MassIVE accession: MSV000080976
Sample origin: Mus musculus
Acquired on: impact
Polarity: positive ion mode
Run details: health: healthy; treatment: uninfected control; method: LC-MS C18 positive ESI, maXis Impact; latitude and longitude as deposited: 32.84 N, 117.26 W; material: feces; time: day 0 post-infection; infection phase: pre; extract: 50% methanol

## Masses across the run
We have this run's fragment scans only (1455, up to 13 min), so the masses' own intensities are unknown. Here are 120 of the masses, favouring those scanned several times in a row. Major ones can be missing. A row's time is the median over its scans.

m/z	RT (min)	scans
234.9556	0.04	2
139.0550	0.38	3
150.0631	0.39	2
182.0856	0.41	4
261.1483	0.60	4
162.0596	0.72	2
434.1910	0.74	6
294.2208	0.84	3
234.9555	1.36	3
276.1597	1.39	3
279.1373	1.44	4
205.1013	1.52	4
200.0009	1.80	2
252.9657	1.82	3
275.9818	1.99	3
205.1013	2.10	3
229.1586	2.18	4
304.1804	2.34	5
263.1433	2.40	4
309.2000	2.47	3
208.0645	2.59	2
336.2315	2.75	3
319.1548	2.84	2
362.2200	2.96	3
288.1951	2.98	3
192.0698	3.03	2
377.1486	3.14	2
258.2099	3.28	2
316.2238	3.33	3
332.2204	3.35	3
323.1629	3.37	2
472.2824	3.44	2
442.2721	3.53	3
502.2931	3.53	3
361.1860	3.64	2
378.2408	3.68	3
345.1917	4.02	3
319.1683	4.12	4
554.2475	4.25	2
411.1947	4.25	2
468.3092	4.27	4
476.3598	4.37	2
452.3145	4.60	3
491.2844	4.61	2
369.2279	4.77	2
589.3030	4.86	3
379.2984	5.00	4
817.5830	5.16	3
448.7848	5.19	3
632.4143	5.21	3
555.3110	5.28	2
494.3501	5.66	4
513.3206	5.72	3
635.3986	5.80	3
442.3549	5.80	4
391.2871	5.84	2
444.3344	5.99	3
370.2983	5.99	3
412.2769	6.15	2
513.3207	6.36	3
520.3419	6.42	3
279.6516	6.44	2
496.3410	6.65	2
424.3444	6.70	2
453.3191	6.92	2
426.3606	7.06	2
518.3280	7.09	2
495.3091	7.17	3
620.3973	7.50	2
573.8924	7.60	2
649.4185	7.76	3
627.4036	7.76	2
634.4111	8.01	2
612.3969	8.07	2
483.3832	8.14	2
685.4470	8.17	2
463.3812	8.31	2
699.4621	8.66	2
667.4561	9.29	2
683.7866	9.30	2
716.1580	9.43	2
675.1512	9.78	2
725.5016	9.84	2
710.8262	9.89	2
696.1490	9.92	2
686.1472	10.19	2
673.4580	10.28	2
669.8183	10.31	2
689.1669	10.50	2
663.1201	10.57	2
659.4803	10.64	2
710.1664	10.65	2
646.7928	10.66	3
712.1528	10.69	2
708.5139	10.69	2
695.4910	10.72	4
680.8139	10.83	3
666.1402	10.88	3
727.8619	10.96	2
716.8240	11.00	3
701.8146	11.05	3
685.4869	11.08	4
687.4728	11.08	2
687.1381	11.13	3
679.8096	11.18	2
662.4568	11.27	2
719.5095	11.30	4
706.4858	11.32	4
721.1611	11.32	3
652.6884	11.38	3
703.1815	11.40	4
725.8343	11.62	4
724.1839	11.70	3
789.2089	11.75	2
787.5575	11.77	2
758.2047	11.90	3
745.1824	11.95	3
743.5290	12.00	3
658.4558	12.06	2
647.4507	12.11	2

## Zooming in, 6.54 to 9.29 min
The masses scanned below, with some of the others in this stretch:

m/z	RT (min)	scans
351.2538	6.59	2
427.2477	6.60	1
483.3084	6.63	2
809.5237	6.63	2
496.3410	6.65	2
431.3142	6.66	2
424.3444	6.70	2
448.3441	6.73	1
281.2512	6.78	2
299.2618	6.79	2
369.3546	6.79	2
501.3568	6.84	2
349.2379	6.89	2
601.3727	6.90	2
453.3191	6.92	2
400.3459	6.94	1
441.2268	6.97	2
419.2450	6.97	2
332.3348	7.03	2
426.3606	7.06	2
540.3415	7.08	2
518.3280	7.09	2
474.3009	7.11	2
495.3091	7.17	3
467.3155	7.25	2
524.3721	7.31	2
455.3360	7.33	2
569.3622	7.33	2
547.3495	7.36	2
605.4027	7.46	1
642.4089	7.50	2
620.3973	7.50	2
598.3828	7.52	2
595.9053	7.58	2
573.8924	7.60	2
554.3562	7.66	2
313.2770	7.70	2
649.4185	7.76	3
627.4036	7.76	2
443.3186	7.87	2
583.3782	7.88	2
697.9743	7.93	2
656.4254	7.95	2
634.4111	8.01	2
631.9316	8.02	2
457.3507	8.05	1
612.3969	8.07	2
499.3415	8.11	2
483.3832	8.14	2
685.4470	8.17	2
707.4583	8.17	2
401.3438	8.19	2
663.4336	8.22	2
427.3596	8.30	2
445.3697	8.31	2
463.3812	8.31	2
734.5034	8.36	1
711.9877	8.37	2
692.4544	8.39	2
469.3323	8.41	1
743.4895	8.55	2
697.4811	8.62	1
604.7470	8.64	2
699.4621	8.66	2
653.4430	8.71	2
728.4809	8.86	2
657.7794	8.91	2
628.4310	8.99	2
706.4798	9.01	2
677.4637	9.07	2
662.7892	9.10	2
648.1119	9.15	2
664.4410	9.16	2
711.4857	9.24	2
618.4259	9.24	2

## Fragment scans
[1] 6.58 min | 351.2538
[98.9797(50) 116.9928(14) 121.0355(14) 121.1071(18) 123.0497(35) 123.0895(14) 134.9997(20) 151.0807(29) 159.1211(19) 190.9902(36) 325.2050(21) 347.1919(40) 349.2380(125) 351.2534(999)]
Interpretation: Ion formula C19H36NaO4+; adduct and structure open. This ion alone may not settle the call.

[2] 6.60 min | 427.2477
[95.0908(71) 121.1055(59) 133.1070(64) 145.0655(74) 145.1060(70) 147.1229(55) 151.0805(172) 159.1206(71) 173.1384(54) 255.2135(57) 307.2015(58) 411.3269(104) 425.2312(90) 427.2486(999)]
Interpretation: Best ion formula, uncertain: C24H36NaO5+. This scan alone may not settle the call.

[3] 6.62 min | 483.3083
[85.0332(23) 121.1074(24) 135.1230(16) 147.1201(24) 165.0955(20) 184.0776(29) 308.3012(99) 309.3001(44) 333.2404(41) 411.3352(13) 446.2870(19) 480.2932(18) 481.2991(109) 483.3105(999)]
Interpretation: Best ion formula, uncertain: C28H44NaO5+. This ion alone may not settle the call.

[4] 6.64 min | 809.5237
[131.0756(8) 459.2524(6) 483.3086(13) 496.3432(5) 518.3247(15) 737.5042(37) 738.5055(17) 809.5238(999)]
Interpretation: Best ion formula, uncertain: C39H78NaO15+. This ion alone may not settle the call.

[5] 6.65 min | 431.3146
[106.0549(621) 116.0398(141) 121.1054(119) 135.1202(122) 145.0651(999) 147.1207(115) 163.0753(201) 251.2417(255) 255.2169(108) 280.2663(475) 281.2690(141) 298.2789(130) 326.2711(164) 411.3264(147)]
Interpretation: C22H43N2O6+; most likely C22H42N2O6 as [M+H]+. No structure assigned. Class: Carboxylic acids and derivatives. This scan alone may not settle the call.
Structure candidates for C22H42N2O6 [M+H]+, most likely first: N-3-hydroxy-13-methyl-hexadecanoyl glycyl-serine, CC(C)CCCCCCCCCCCC(O)CC(=O)NCC(=O)NC(CO)C(=O)O, p=0.24; CCCC(C)CCCCCCCCCC(O)CC(=O)NCC(=O)NC(CO)C(=O)O, p=0.03; something else, p=0.73
Assigned peaks: 145.0651 C10H9O+; 163.0753 C10H11O2+; 280.2663 C18H34NO+ (loss of C4H9NO5); 326.2711 C19H36NO3+ (loss of C3H7NO3)

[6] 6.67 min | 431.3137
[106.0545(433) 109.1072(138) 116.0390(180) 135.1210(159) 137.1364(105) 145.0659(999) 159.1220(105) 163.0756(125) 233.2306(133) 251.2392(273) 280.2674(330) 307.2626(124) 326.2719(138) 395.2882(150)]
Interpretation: Tentatively N-3-hydroxy-13-methyl-hexadecanoyl glycyl-serine, CC(C)CCCCCCCCCCCC(O)CC(=O)NCC(=O)NC(CO)C(=O)O or a related isomer (C22H42N2O6, [M+H]+). Class: Carboxylic acids and derivatives.
Assigned peaks: 145.0659 C10H9O+; 163.0756 C10H11O2+; 251.2392 C17H31O+ (loss of C5H12N2O5); 280.2674 C18H34NO+ (loss of C4H9NO5); 326.2719 C19H36NO3+ (loss of C3H7NO3)

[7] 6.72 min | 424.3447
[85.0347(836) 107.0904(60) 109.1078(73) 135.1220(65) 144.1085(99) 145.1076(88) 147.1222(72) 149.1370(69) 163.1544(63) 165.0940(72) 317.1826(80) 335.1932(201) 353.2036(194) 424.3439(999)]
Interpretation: Best ion formula, uncertain: C25H46NO4+. Much of the strong signal is not assigned to this ion.

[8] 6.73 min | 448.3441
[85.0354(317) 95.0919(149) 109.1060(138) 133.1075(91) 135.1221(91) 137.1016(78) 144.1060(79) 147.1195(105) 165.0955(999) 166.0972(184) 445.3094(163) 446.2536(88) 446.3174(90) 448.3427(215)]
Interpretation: Best ion formula, uncertain: C27H46NO4+. This scan alone may not settle the call. Much of the strong signal is not assigned to this ion.

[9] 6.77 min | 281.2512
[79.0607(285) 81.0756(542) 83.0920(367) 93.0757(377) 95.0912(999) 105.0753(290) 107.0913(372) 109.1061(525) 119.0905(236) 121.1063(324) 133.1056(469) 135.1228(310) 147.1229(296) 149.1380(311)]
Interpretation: Ion formula C18H33O2+; adduct and structure open. Much of the strong signal is not assigned to this ion.

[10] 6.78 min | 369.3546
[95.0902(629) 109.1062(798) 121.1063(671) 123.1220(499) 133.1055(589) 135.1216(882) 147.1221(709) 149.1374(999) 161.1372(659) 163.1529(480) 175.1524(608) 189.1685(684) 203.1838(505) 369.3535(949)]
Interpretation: Best ion formula, uncertain: C27H45+. This scan alone may not settle the call. Much of the strong signal is not assigned to this ion.

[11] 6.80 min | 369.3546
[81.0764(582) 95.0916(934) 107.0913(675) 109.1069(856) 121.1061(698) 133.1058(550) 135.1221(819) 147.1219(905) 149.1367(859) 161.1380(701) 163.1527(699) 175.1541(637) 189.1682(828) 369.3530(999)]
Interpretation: Best ion formula, uncertain: C27H45+. Much of the strong signal is not assigned to this ion.

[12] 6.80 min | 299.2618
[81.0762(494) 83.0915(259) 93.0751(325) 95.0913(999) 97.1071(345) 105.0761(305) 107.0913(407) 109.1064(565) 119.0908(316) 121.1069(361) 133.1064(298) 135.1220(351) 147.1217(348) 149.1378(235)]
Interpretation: Ion formula C18H35O3+; adduct and structure open. This ion alone may not settle the call. Much of the strong signal is not assigned to this ion.

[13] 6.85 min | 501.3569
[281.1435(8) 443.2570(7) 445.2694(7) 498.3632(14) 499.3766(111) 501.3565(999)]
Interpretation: Best ion formula, uncertain: C29H50NaO5+. This ion alone may not settle the call.

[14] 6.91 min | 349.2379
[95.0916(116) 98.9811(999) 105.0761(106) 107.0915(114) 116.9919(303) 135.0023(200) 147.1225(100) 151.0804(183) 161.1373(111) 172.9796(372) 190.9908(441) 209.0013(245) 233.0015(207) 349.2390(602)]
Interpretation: Best ion formula, uncertain: C21H33O4+. This scan alone may not settle the call. Much of the strong signal is not assigned to this ion.

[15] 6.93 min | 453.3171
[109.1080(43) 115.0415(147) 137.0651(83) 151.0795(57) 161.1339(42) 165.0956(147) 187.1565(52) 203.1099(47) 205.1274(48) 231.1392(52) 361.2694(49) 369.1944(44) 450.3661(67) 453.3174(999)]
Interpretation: Ion formula C24H46NaO6+; adduct and structure open. This scan alone may not settle the call.

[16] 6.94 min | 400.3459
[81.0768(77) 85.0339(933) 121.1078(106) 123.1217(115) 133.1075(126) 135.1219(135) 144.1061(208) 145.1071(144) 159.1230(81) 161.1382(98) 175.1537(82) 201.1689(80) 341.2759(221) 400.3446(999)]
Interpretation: Best ion formula, uncertain: C23H46NO4+. Much of the strong signal is not assigned to this ion.

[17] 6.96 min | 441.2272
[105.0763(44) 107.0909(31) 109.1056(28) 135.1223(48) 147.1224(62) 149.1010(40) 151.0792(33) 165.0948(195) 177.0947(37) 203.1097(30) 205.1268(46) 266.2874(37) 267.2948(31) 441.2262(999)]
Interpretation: Ion formula C24H34NaO6+; adduct and structure open. This scan alone may not settle the call.

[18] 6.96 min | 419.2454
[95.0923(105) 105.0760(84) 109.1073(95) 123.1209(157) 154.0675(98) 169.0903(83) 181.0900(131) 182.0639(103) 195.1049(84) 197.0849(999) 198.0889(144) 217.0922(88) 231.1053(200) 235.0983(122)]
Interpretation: Best ion formula, uncertain: C24H35O6+. This scan alone may not settle the call. Much of the strong signal is not assigned to this ion.

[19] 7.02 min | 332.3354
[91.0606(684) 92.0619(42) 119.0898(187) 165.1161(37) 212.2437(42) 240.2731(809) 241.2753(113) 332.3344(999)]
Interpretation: Ion formula C23H42N+; adduct and structure open. This scan alone may not settle the call. Much of the strong signal is not assigned to this ion.

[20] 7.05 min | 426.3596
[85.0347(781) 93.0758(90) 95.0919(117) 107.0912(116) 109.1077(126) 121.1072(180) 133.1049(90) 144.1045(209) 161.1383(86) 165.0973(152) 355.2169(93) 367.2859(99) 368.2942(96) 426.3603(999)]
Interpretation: Best ion formula, uncertain: C25H48NO4+. Much of the strong signal is not assigned to this ion.

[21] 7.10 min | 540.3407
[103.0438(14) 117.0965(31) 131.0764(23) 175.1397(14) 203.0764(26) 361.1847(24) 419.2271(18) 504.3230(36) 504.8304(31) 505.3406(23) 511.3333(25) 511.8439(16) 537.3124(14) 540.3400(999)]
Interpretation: Losses from the precursor: 2 H2O to 504.3230.

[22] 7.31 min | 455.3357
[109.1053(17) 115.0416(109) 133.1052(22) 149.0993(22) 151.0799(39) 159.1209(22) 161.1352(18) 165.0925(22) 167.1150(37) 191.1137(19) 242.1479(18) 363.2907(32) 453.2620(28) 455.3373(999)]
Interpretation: Best ion formula, uncertain: C24H48NaO6+. This scan alone may not settle the call.

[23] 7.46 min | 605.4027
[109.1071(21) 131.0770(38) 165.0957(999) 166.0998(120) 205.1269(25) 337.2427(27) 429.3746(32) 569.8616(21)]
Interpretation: Best ion formula, uncertain: C35H57O8+. This scan alone may not settle the call.

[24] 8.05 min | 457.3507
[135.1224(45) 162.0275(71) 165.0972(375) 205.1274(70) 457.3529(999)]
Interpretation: Best ion formula, uncertain: C26H49O6+. This scan alone may not settle the call.

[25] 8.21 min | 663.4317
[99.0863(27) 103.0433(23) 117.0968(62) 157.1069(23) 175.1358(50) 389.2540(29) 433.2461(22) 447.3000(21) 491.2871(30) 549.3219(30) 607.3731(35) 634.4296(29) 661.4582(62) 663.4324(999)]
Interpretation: Losses from the precursor: C4H8 to 607.3731.

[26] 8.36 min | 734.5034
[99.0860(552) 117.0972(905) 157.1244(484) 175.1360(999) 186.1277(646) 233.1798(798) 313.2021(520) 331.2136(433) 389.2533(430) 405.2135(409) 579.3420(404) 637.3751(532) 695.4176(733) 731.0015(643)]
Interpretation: By mass alone: 157.1244 C9H17O2+.

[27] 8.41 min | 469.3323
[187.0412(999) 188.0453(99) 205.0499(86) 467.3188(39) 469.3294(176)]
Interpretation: Best ion formula, uncertain: C28H46NaO4+. This ion alone may not settle the call. Much of the strong signal is not assigned to this ion.

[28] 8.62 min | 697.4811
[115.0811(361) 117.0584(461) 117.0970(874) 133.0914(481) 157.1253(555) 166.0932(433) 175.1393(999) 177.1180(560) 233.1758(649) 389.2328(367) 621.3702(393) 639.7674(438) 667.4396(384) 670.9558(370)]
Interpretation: Unassigned.

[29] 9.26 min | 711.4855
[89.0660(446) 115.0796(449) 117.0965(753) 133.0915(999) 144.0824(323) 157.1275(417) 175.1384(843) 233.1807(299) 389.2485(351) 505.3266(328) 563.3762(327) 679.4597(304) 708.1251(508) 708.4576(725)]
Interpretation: Losses from the precursor: CH4O to 679.4597. By mass alone: 144.0824 C10H10N+.

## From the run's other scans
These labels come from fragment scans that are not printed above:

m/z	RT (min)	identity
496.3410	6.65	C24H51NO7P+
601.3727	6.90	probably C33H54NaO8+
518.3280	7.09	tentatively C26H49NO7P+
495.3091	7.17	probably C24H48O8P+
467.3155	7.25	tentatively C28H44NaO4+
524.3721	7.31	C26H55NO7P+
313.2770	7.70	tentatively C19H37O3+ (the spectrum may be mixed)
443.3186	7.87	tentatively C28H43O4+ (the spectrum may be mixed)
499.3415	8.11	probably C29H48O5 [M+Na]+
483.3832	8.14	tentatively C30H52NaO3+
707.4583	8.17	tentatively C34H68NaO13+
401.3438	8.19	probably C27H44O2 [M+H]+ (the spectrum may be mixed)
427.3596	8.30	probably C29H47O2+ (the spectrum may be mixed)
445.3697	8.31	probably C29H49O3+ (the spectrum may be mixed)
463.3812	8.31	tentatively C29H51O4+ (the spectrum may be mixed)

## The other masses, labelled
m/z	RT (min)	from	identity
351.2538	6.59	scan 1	probably C19H36NaO4+
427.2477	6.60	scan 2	tentatively C24H36NaO5+
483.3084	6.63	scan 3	tentatively C28H44NaO5+
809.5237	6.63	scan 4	tentatively C39H78NaO15+
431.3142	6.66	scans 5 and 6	tentatively N-3-hydroxy-13-methyl-hexadecanoyl glycyl-serine or an isomer, C22H42N2O6 [M+H]+
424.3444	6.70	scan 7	tentatively C25H46NO4+ (the spectrum may be mixed)
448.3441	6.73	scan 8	tentatively C27H46NO4+ (the spectrum may be mixed)
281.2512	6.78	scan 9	probably C18H33O2+ (the spectrum may be mixed)
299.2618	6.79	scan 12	probably C18H35O3+ (the spectrum may be mixed)
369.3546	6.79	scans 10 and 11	tentatively C27H45+ (the spectrum may be mixed)
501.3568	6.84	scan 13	tentatively C29H50NaO5+
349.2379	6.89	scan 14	tentatively C21H33O4+ (the spectrum may be mixed)
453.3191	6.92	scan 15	probably C24H46NaO6+
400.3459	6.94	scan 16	tentatively C23H46NO4+ (the spectrum may be mixed)
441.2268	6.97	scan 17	probably C24H34NaO6+
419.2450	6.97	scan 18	tentatively C24H35O6+ (the spectrum may be mixed)
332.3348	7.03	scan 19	probably C23H42N+ (the spectrum may be mixed)
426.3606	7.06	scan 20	tentatively C25H48NO4+ (the spectrum may be mixed)
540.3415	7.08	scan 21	unlabelled
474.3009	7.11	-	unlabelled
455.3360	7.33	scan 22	tentatively C24H48NaO6+
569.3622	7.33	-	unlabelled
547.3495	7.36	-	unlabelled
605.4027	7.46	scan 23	tentatively C35H57O8+
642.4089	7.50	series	probably a PEG-type polymer or detergent, one of a series 44.026 Da apart in neutral mass
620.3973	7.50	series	probably a PEG-type polymer or detergent, one of a series 44.026 Da apart in neutral mass
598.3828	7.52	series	probably a PEG-type polymer or detergent, one of a series 44.026 Da apart in neutral mass
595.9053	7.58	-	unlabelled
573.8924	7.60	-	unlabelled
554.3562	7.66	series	probably a PEG-type polymer or detergent, one of a series 44.026 Da apart in neutral mass
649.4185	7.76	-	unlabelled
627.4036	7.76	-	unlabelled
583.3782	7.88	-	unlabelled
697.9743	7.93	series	probably a PEG-type polymer or detergent, one of a series 44.026 Da apart in neutral mass
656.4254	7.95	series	probably a PEG-type polymer or detergent, one of a series 44.026 Da apart in neutral mass
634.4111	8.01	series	probably a PEG-type polymer or detergent, one of a series 44.026 Da apart in neutral mass
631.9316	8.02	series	probably a PEG-type polymer or detergent, one of a series 44.026 Da apart in neutral mass
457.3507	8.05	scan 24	tentatively C26H49O6+
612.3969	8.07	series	probably a PEG-type polymer or detergent, one of a series 44.026 Da apart in neutral mass
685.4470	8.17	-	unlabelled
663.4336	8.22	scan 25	unlabelled
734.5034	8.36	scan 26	unlabelled
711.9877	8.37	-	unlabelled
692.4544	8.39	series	probably a PEG-type polymer or detergent, one of a series 44.026 Da apart in neutral mass
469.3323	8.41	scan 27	tentatively C28H46NaO4+ (the spectrum may be mixed)
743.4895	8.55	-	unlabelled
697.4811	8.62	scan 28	unlabelled
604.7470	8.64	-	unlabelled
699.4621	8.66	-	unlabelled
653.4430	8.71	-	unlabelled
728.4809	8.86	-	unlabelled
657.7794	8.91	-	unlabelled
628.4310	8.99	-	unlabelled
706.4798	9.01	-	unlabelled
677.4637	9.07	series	probably a PEG-type polymer or detergent, one of a series 44.026 Da apart in neutral mass
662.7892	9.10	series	probably a PEG-type polymer or detergent, one of a series 44.026 Da apart in neutral mass
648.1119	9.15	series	probably a PEG-type polymer or detergent, one of a series 44.026 Da apart in neutral mass
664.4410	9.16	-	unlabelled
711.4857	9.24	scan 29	unlabelled
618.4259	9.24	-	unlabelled